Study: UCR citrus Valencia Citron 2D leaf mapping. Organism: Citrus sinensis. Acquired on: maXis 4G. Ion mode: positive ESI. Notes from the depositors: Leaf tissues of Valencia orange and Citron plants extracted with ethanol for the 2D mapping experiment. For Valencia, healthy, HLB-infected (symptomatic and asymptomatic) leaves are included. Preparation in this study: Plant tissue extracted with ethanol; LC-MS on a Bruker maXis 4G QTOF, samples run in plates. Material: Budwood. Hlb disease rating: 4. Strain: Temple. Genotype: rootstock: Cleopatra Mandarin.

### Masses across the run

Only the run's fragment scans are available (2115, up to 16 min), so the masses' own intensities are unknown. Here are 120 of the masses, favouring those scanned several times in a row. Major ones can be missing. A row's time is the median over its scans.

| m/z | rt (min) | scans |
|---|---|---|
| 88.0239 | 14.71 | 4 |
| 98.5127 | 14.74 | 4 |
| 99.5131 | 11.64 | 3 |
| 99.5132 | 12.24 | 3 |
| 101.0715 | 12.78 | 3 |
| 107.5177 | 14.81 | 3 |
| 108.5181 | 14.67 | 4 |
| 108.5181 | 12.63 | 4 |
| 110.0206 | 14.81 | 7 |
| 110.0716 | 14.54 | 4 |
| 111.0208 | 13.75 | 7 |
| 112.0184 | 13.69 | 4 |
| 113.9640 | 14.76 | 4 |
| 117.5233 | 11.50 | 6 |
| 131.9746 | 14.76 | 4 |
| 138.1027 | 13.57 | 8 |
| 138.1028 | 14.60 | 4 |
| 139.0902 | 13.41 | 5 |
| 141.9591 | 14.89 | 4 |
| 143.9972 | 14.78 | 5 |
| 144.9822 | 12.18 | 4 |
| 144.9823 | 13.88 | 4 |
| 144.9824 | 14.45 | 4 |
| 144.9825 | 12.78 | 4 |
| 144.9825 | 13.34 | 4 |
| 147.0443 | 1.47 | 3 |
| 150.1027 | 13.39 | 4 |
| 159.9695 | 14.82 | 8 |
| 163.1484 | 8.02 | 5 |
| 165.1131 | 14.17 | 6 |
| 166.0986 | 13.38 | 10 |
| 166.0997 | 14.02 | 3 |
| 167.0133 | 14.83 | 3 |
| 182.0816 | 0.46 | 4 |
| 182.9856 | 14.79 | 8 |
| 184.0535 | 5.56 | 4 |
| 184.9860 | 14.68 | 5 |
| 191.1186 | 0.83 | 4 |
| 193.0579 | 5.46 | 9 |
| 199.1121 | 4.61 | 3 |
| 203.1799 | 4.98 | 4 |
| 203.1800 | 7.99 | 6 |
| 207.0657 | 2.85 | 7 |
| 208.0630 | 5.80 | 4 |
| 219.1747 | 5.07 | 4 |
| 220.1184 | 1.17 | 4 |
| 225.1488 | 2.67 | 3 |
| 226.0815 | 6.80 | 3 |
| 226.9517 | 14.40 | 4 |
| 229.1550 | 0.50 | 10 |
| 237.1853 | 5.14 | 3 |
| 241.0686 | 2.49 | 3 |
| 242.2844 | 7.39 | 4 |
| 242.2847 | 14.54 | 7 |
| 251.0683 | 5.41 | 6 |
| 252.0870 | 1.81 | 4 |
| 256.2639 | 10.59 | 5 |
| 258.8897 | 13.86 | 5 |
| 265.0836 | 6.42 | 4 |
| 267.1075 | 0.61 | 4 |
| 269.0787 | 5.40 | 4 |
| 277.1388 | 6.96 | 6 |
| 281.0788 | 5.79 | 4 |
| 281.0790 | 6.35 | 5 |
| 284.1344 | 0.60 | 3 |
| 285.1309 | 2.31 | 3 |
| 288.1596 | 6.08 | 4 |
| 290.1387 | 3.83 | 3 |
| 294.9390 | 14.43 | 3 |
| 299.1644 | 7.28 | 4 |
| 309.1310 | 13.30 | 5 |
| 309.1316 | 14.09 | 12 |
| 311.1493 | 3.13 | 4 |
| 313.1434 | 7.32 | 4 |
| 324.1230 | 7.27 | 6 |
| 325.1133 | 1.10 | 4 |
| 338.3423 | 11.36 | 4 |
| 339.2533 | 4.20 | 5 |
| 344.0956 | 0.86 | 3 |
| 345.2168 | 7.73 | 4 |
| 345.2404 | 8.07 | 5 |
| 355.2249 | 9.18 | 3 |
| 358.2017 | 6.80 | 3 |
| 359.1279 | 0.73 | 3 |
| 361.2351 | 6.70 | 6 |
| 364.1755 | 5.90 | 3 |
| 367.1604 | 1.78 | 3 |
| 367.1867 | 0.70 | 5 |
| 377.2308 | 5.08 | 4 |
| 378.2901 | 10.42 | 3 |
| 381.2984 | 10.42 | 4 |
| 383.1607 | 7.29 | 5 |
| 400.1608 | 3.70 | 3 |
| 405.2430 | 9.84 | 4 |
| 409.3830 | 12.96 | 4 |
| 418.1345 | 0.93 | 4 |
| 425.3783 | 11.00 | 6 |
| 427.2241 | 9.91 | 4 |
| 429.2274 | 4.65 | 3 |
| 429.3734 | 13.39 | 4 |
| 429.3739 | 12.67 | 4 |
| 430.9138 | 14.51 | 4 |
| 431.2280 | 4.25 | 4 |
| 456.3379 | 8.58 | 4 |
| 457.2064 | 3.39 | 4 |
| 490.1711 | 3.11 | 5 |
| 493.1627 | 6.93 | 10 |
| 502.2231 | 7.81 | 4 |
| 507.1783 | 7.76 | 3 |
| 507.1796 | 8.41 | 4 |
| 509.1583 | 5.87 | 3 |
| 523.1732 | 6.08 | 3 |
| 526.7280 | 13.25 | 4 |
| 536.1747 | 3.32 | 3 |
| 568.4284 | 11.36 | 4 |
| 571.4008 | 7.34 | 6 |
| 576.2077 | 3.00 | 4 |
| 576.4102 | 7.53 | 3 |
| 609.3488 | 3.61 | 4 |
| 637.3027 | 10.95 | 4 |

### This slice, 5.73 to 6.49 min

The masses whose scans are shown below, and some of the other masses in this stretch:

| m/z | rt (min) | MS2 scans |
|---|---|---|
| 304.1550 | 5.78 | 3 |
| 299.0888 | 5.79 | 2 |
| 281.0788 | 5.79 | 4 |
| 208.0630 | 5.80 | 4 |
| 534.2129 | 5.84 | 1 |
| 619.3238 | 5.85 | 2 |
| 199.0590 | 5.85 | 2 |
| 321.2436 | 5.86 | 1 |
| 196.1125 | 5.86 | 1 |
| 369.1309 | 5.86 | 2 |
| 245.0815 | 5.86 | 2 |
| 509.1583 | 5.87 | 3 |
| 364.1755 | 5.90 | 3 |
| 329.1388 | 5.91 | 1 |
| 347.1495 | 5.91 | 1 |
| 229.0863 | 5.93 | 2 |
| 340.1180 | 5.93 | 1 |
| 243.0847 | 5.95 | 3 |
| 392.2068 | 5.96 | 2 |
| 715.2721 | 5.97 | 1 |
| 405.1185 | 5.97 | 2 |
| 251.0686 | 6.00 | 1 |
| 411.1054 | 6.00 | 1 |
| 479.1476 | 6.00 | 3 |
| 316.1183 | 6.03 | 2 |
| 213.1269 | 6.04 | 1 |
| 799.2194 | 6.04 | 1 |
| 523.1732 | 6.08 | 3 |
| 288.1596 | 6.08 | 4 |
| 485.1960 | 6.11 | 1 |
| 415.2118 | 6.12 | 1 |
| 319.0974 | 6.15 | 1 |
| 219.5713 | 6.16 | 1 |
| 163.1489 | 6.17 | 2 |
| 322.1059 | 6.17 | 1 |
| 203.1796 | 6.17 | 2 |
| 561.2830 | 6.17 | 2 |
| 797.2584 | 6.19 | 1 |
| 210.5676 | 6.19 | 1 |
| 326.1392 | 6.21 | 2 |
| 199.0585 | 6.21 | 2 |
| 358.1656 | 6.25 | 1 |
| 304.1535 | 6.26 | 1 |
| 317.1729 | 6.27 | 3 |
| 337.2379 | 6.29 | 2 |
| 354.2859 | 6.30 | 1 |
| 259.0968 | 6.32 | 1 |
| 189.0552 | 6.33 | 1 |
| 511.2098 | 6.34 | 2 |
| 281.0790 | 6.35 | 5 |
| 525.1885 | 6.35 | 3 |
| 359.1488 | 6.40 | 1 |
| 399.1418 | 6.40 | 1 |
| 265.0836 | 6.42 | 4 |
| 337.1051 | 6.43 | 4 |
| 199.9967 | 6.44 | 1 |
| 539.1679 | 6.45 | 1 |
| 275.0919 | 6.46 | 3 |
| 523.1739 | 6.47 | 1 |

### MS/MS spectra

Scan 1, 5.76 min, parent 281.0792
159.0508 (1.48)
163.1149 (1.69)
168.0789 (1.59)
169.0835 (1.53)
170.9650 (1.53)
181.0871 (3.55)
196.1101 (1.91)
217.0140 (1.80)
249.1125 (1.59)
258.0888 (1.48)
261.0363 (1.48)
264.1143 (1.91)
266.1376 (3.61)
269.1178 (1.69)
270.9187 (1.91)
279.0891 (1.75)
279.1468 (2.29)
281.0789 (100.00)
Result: Best ion formula, uncertain: C15H14NaO4+. A better scan would help confirm this.

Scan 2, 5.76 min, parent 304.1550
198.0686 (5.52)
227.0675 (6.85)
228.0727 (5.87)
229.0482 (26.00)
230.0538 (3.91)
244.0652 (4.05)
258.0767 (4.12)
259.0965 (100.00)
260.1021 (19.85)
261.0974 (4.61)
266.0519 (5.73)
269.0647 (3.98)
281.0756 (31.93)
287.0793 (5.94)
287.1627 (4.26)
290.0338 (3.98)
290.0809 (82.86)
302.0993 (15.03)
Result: Composition C17H22NO4+; not identified further. A better scan would help confirm this. Much of the strong signal is not assigned to this ion.

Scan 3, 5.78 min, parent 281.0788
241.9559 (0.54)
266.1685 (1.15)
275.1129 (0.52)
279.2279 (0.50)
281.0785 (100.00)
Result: Best ion formula, uncertain: C15H14NaO4+.

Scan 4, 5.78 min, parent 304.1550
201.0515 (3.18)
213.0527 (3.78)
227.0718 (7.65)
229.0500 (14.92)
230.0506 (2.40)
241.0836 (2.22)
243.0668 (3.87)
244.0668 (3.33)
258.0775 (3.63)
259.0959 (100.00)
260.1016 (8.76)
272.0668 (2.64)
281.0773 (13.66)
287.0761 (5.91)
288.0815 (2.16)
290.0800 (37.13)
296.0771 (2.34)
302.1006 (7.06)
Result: Best ion formula, uncertain: C17H22NO4+. A better scan would help confirm this.

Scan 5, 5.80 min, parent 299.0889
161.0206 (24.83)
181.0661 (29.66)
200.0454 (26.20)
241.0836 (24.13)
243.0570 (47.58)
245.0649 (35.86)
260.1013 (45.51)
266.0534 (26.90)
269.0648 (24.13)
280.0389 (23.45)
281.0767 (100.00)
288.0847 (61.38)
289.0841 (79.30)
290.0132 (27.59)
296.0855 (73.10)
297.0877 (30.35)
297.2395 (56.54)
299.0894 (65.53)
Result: Best ion formula, uncertain: C15H16NaO5+. A better scan would help confirm this. Much of the strong signal is not assigned to this ion.

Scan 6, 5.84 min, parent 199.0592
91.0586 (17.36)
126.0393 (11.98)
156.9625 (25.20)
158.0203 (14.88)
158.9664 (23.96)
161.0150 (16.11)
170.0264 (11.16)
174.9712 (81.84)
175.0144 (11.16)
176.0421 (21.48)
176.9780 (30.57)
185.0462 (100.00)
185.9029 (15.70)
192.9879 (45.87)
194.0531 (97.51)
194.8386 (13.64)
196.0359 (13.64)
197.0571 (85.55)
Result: No formula scored well. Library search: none.

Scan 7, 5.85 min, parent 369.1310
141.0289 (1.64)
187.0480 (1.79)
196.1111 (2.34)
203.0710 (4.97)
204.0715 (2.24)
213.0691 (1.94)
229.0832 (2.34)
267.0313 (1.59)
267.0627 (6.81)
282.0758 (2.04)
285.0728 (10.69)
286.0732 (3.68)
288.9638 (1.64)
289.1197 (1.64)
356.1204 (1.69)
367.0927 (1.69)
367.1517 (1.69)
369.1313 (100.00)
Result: Best ion formula, uncertain: C19H22NaO6+.

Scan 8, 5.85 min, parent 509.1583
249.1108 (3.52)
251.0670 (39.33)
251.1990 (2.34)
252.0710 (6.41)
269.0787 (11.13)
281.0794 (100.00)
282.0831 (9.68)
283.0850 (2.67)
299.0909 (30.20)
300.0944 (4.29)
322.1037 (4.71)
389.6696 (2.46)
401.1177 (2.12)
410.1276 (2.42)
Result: C29H26NaO7+; most likely C29H26O7 as [M+Na]+. No structure assigned. A better scan would help confirm this. Confidence 0.85.
Peak assignments:
- 269.0787 = C14H14NaO4+
- 281.0794 = C15H14NaO4+
- 299.0909 = C15H16NaO5+

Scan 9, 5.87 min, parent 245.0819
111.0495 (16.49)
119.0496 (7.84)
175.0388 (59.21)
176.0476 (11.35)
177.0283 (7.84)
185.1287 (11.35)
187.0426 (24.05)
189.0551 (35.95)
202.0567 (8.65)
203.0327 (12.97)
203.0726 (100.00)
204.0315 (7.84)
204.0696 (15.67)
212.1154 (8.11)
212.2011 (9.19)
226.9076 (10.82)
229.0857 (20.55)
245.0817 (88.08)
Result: Best ion formula, uncertain: C14H13O4+. May be an in-source fragment.

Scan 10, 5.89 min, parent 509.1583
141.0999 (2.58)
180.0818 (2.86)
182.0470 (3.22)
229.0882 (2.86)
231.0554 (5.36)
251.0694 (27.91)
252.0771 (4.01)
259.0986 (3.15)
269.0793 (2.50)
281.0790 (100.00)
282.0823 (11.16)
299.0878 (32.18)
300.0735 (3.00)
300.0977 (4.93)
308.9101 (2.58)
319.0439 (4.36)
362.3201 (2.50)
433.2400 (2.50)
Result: C29H26NaO7+; most likely C29H26O7 as [M+Na]+. No structure assigned. A better scan would help confirm this. Confidence 0.86.
Peak assignments:
- 251.0694 = C14H12NaO3+
- 281.0790 = C15H14NaO4+

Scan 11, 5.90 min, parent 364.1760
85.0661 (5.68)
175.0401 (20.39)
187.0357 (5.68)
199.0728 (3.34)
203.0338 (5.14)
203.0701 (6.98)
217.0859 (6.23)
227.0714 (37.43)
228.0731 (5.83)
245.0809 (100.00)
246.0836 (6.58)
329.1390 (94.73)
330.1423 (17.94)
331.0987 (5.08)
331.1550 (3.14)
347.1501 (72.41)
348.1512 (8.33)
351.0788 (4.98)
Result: Tentatively CC(C)CC(=O)OC1C(O)c2c(ccc3ccc(=O)oc23)OC1(C)C or a related isomer (C19H22O6, [M+NH4]+). Confidence 0.51. Class: Coumarins and derivatives.
Peak assignments:
- 175.0401 = C10H7O3+ (loss of C9H19NO3)
- 203.0338 = C11H7O4+ (loss of C8H19NO2)
- 203.0701 = C12H11O3+ (loss of C7H15NO3)
- 217.0859 = C13H13O3+ (loss of C6H13NO3)
- 245.0809 = C14H13O4+ (loss of C5H13NO2)
- 329.1390 = C19H21O5+ (loss of H2O + NH3)
- 347.1501 = C19H23O6+ (loss of NH3)
Candidates for C19H22O6 [M+NH4]+, with the chance of each:
- CC(C)CC(=O)OC1C(O)c2c(ccc3ccc(=O)oc23)OC1(C)C, p=34%
- CC(C)CC(=O)OC1c2c(ccc3ccc(=O)oc23)OC(C)(C)C1O, p=8%
- CCC(C)C(=O)OC1C(O)c2c(ccc3ccc(=O)oc23)OC1(C)C, p=6%
- CCC(C)C(=O)OC1c2c(ccc3ccc(=O)oc23)OC(C)(C)C1O, p=3%
- not listed, p=49%

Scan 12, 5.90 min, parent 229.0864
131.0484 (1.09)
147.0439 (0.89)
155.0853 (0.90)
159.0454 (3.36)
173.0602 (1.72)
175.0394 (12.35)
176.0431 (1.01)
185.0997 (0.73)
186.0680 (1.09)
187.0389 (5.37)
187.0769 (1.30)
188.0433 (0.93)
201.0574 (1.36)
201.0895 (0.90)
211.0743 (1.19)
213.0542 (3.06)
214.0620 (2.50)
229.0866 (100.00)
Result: C14H13O3+; most likely C14H12O3 as [M+H]+. No structure assigned. Confidence 0.80. Class: Coumarins and derivatives. A better scan would help confirm this.
Peak assignments:
- 147.0439 = C9H7O2+ (loss of C5H6O)
- 155.0853 = C12H11+ (loss of C2H2O3)
- 159.0454 = C10H7O2+ (loss of C4H6O)
- 173.0602 = C11H9O2+ (loss of C3H4O)
- 175.0394 = C10H7O3+ (loss of C4H6)
- 187.0389 = C11H7O3+ (loss of C3H6)
- 187.0769 = C12H11O2+ (loss of C2H2O)
- 229.0866 = C14H13O3+ precursor
Candidates for C14H12O3 [M+H]+, with the chance of each:
- Seselin, CC1(C)C=Cc2c(ccc3ccc(=O)oc23)O1, p=8%
- angenomalin, C=C(C)C1Cc2c(ccc3ccc(=O)oc23)O1, p=7%
- not listed, p=85%

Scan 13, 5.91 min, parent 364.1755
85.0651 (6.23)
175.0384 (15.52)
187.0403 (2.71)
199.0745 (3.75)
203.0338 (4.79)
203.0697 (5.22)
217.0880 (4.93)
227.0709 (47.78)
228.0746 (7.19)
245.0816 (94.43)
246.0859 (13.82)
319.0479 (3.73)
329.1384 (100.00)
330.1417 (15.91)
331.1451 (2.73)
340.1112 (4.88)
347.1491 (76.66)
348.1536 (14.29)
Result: Tentatively CC(C)CC(=O)OC1C(O)c2c(ccc3ccc(=O)oc23)OC1(C)C or a related isomer (C19H22O6, [M+NH4]+). Confidence 0.51. Class: Coumarins and derivatives.
Peak assignments:
- 85.0651 = C5H9O+
- 203.0338 = C11H7O4+ (loss of C8H19NO2)
- 245.0816 = C14H13O4+ (loss of C5H13NO2)
- 329.1384 = C19H21O5+ (loss of H2O + NH3)
- 347.1491 = C19H23O6+ (loss of NH3)
Candidates for C19H22O6 [M+NH4]+, with the chance of each:
- CC(C)CC(=O)OC1C(O)c2c(ccc3ccc(=O)oc23)OC1(C)C, p=34%
- CC(C)CC(=O)OC1c2c(ccc3ccc(=O)oc23)OC(C)(C)C1O, p=8%
- CCC(C)C(=O)OC1C(O)c2c(ccc3ccc(=O)oc23)OC1(C)C, p=6%
- CCC(C)C(=O)OC1c2c(ccc3ccc(=O)oc23)OC(C)(C)C1O, p=3%
- not listed, p=49%

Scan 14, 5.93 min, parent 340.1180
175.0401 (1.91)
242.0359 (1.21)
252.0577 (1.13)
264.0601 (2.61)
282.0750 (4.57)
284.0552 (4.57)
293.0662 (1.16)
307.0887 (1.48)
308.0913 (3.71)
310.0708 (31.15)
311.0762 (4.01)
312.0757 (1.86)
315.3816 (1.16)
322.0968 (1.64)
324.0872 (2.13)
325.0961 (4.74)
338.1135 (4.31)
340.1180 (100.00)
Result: C19H18NO5+; most likely C19H17NO5 as [M+H]+. No structure assigned. Confidence 0.95. Class: Quinolines and derivatives.
Peak assignments:
- 175.0401 = C10H7O3+ (loss of C9H11NO2)
- 284.0552 = C15H10NO5+ (loss of C4H8)
- 308.0913 = C18H14NO4+ (loss of CH4O)
- 310.0708 = C17H12NO5+ (loss of C2H6)
- 324.0872 = C18H14NO5+ (loss of CH4)
- 325.0961 = C18H15NO5+•
Candidates for C19H17NO5 [M+H]+, with the chance of each:
- COc1c(O)ccc2c(=O)c3c(O)cc4c(c3[nH]c12)C=CC(C)(C)O4, p=20%
- Citracridone III, Cn1c2c(O)c(O)ccc2c(=O)c2c(O)cc3c(c21)C=CC(C)(C)O3, p=5%
- not listed, p=75%

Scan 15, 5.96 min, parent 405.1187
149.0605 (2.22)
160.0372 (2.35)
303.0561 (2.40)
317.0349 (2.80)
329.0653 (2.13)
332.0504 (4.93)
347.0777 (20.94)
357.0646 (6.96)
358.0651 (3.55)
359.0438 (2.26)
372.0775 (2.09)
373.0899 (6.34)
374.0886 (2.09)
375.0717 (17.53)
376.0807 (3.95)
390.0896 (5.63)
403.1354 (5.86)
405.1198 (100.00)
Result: C20H21O9+; most likely C20H20O9 as [M+H]+. No structure assigned. A better scan would help confirm this. Confidence 0.83.
Peak assignments:
- 149.0605 = C9H9O2+
- 329.0653 = C17H13O7+ (loss of C3H8O2)
- 347.0777 = C17H15O8+ (loss of C3H6O)
- 375.0717 = C18H15O9+ (loss of C2H6)
- 376.0807 = C18H16O9+•
- 405.1198 = C20H21O9+ precursor
Candidates for C20H20O9 [M+H]+, with the chance of each:
- COc1cc(-c2oc3cc(O)c(OC)c(O)c3c(=O)c2OC)cc(OC)c1OC, p=5%
- 5,3'-Dihydroxy-3,6,7,4',5'-pentamethoxyflavone, COc1cc(-c2oc3cc(OC)c(OC)c(O)c3c(=O)c2OC)cc(O)c1OC, p=4%
- 5,4'-Dihydroxy-3,6,7,8,3'-pentamethoxyflavone, COc1cc(-c2oc3c(OC)c(OC)c(OC)c(O)c3c(=O)c2OC)ccc1O, p=3%
- not listed, p=88%

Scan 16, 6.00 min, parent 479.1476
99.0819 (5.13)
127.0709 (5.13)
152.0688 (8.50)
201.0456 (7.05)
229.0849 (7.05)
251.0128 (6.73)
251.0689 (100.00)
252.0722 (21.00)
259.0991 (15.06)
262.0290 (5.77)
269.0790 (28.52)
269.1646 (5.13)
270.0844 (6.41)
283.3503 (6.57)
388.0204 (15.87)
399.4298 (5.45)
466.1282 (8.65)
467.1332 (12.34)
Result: Composition C28H24NaO6+; not identified further. A better scan would help confirm this. Confidence 0.97.
Peak assignments:
- 229.0849 = C12H14NaO3+
- 251.0689 = C14H12NaO3+
- 269.0790 = C14H14NaO4+

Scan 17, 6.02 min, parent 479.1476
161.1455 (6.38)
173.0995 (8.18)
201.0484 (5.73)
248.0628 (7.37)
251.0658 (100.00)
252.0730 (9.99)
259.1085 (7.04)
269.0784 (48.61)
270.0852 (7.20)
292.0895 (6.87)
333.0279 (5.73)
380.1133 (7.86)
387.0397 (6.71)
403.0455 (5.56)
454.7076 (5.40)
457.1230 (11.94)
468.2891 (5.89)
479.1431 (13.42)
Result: Composition C28H24NaO6+; not identified further. A better scan would help confirm this.

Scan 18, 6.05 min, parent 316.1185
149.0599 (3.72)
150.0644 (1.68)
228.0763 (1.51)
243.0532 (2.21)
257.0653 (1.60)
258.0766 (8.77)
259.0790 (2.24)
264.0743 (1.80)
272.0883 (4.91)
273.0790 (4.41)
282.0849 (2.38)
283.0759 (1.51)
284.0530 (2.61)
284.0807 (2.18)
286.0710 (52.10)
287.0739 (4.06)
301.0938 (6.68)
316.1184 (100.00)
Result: C17H18NO5+; most likely C17H17NO5 as [M+H]+. No structure assigned. A better scan would help confirm this. Confidence 0.79.
Peak assignments:
- 149.0599 = C9H9O2+ (loss of C8H9NO3)
- 258.0766 = C14H12NO4+ (loss of C3H6O)
- 286.0710 = C15H12NO5+ (loss of C2H6)
- 316.1184 = C17H18NO5+ precursor

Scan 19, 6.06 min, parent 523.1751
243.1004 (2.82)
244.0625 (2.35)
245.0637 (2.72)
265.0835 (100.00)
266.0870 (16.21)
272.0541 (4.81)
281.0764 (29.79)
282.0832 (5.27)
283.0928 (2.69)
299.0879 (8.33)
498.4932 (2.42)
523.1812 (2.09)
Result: Candidate ion formulas, none certain: C24H31N2O9S+, score 0.12. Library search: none.

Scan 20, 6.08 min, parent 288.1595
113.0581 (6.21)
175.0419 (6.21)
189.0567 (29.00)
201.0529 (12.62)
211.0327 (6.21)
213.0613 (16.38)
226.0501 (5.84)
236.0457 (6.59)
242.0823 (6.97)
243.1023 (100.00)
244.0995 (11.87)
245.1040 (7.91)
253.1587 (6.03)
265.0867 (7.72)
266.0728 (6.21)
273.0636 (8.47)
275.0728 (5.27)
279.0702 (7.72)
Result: Best ion formula, uncertain: C17H22NO3+. Confidence 0.82.
Peak assignments:
- 243.1023 = C15H15O3+ (loss of C2H7N)

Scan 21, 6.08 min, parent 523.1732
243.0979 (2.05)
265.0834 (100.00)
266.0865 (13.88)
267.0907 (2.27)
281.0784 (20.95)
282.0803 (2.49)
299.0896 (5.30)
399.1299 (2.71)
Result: Candidate ion formulas, none certain: C22H32N2NaO9S+, score 0.34. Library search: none.

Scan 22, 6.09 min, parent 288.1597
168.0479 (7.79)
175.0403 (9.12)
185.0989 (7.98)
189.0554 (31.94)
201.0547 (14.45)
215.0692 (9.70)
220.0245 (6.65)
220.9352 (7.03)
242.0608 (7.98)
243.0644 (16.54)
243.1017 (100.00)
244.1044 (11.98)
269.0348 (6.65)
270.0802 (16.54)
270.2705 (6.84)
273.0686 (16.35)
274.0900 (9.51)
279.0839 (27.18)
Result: Composition C17H22NO3+; not identified further. Confidence 0.97.
Peak assignments:
- 175.0403 = C10H7O3+ (loss of C7H15N)
- 189.0554 = C11H9O3+ (loss of C6H13N)
- 201.0547 = C12H9O3+ (loss of C5H13N)
- 243.1017 = C15H15O3+ (loss of C2H7N)

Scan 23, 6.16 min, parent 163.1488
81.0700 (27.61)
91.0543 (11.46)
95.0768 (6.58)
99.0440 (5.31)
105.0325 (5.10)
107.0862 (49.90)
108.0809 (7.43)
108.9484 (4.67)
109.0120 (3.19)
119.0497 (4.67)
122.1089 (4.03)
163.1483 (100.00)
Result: Composition C12H19+; not identified further. Confidence 0.96.
Peak assignments:
- 81.0700 = C6H9+ (loss of C6H10)
- 91.0543 = C7H7+ (loss of C5H12)
- 107.0862 = C8H11+ (loss of C4H8)
- 163.1483 = C12H19+ precursor

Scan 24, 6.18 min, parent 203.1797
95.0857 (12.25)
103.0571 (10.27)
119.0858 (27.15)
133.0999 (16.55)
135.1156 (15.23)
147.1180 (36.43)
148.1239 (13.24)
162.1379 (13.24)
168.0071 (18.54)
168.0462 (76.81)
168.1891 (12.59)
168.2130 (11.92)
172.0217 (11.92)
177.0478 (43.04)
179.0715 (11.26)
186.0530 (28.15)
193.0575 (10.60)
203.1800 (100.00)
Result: Best ion formula, uncertain: C15H23+. Much of the strong signal is not assigned to this ion.

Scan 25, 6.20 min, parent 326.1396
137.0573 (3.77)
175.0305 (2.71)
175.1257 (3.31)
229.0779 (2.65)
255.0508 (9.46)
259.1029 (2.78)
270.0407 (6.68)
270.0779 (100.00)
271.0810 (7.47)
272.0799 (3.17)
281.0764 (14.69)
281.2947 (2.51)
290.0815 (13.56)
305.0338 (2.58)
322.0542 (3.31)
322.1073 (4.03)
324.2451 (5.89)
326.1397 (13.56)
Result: Best ion formula, uncertain: C19H20NO4+. Confidence 0.76.
Peak assignments:
- 270.0779 = C15H12NO4+ (loss of C4H8)
- 326.1397 = C19H20NO4+ precursor
Candidates for C19H19NO4 [M+H]+, with the chance of each:
- Buxifoliadine C, COc1cc2[nH]c3c(O)cccc3c(=O)c2c(O)c1CC=C(C)C, p=19%
- Junosine, CC(C)=CCc1c(O)cc2c(c1O)c(=O)c1cccc(O)c1n2C, p=6%
- Glycocitrine-I, CC(C)=CCc1c(O)cc(O)c2c(=O)c3cccc(O)c3n(C)c12, p=6%
- not listed, p=69%

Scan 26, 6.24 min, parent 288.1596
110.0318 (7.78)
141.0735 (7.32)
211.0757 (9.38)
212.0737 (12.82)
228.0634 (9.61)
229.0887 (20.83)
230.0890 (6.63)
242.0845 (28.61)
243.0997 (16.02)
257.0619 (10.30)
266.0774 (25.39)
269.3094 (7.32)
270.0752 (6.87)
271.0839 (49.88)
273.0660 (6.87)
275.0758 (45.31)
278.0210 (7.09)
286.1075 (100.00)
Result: Composition C17H22NO3+; not identified further. A better scan would help confirm this. Much of the strong signal is not assigned to this ion.

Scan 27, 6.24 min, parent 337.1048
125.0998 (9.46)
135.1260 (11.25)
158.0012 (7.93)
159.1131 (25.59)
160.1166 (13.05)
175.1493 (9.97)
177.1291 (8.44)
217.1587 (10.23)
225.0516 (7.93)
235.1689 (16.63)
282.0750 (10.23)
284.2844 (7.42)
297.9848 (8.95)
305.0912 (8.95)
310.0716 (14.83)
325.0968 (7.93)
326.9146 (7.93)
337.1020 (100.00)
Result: Small ions: 159.1131 C7H15N2O2+. No formula scored well. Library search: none.

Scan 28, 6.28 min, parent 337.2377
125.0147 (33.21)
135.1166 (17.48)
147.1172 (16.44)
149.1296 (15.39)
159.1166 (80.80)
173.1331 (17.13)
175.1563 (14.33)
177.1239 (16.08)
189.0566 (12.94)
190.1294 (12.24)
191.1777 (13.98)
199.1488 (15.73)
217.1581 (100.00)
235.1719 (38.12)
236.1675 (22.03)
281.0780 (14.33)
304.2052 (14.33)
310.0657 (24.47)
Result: Composition C20H33O4+; not identified further.

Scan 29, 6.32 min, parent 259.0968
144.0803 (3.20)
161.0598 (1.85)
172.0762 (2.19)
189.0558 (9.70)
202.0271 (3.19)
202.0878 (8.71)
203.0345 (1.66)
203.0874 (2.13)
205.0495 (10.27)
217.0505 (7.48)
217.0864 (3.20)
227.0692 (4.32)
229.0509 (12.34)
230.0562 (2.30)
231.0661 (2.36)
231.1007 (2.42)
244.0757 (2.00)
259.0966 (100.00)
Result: Composition C15H15O4+; not identified further. Confidence 1.00.
Peak assignments:
- 161.0598 = C10H9O2+ (loss of C5H6O2)
- 189.0558 = C11H9O3+ (loss of C4H6O)
- 202.0271 = C11H6O4+•
- 203.0345 = C11H7O4+ (loss of C4H8)
- 205.0495 = C11H9O4+ (loss of C4H6)
- 217.0505 = C12H9O4+ (loss of C3H6)
- 217.0864 = C13H13O3+ (loss of C2H2O)
- 229.0509 = C13H9O4+ (loss of C2H6)
- 231.0661 = C13H11O4+ (loss of C2H4)
- 259.0966 = C15H15O4+ precursor

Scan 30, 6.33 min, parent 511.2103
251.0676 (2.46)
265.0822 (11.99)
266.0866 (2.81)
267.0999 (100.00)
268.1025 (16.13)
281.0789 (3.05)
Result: Composition C30H32NaO6+; not identified further. Confidence 0.94.
Peak assignments:
- 267.0999 = C15H16NaO3+

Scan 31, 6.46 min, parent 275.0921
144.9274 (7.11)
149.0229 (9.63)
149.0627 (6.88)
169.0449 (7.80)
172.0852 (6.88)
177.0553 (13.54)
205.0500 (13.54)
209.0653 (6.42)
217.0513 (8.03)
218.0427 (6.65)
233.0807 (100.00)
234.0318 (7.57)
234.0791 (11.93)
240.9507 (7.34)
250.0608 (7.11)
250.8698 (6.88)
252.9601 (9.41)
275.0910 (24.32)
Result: Composition C15H15O5+; not identified further. Confidence 0.93.
Peak assignments:
- 149.0229 = C8H5O3+ (loss of C7H10O2)
- 177.0553 = C10H9O3+ (loss of C5H6O2)
- 205.0500 = C11H9O4+ (loss of C4H6O)
- 233.0807 = C13H13O4+ (loss of C2H2O)
- 275.0910 = C15H15O5+ precursor

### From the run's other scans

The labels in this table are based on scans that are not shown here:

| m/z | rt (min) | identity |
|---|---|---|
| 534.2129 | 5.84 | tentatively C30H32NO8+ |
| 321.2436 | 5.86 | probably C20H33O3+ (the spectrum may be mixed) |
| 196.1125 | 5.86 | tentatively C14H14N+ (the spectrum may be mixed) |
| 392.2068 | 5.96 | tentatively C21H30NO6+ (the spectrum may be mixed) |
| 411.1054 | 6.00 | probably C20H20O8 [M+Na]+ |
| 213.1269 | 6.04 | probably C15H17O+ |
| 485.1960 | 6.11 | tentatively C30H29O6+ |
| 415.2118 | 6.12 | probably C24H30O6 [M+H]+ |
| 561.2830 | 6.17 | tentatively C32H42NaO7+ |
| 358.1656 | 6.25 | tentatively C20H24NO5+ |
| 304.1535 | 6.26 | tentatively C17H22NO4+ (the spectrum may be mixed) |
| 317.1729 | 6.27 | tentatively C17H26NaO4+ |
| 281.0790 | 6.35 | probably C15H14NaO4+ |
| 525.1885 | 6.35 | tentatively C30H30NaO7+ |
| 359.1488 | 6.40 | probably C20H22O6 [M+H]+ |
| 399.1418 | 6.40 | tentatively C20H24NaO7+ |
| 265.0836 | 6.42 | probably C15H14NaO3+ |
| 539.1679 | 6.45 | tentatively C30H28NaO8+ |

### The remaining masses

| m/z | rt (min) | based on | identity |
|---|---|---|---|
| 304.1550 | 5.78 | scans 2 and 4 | probably C17H22NO4+ (the spectrum may be mixed) |
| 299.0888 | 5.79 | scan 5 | tentatively C15H16NaO5+ (the spectrum may be mixed) |
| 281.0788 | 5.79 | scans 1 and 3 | tentatively C15H14NaO4+ |
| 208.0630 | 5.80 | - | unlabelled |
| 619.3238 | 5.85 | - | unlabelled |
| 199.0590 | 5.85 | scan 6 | unlabelled |
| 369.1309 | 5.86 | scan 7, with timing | probably [M+Na]+ of the molecule that gives 364.1755 (C19H22O6) |
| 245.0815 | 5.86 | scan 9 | tentatively C14H13O4+ |
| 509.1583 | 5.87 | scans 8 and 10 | probably C29H26O7 [M+Na]+ |
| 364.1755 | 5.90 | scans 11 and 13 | tentatively CC(C)CC(=O)OC1C(O)c2c(ccc3ccc(=O)oc23)OC1(C)C or an isomer, C19H22O6 [M+NH4]+ |
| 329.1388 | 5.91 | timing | probably [M+H-H2O]+ of the molecule that gives 364.1755 (C19H22O6) |
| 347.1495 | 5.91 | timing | probably [M+H]+ of the molecule that gives 364.1755 (C19H22O6) |
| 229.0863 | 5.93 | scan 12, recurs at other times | probably C14H12O3 [M+H]+ (perhaps background, or a peak's tail) |
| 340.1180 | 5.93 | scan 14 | probably C19H17NO5 [M+H]+ |
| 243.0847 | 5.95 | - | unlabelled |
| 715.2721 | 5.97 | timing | probably [2M+Na]+ of the molecule that gives 364.1755 (C19H22O6) |
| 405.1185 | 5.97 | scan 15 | probably C20H20O9 [M+H]+ |
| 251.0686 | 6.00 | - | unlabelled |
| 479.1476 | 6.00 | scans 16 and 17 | probably C28H24NaO6+ |
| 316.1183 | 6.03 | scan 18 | probably C17H17NO5 [M+H]+ |
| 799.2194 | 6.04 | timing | probably [2M+Na]+ of the molecule that gives 411.1054 (C20H20O8) |
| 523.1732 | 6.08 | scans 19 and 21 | unlabelled |
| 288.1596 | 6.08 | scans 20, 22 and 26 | tentatively C17H22NO3+ |
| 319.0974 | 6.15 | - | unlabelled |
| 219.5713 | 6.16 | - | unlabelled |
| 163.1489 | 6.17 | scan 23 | C12H19+ |
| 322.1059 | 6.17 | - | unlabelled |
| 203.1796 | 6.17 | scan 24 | tentatively C15H23+ (the spectrum may be mixed) |
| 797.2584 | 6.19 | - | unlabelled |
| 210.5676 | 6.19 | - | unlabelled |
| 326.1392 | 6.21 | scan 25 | tentatively C19H20NO4+ |
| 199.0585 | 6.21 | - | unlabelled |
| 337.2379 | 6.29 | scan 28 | probably C20H33O4+ |
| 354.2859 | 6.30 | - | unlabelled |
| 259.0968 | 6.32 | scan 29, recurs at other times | C15H15O4+ (perhaps background, or a peak's tail) |
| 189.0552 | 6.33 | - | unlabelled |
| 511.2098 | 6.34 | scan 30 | C30H32NaO6+ |
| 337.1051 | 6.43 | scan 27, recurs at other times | unlabelled (perhaps background, or a peak's tail) |
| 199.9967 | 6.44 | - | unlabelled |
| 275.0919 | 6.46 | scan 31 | C15H15O5+ |
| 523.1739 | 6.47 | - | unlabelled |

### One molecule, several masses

- At 5.90 min, 5 masses probably come from one molecule, tentatively CC(C)CC(=O)OC1C(O)c2c(ccc3ccc(=O)oc23)OC1(C)C or an isomer (C19H22O6): 364.1755 [M+NH4]+, 347.1495 [M+H]+, 369.1309 [M+Na]+, 329.1388 [M+H-H2O]+ and 715.2721 [2M+Na]+.
- At 6.00 min, 2 masses probably come from one molecule, C20H20O8: 411.1054 [M+Na]+ and 799.2194 [2M+Na]+.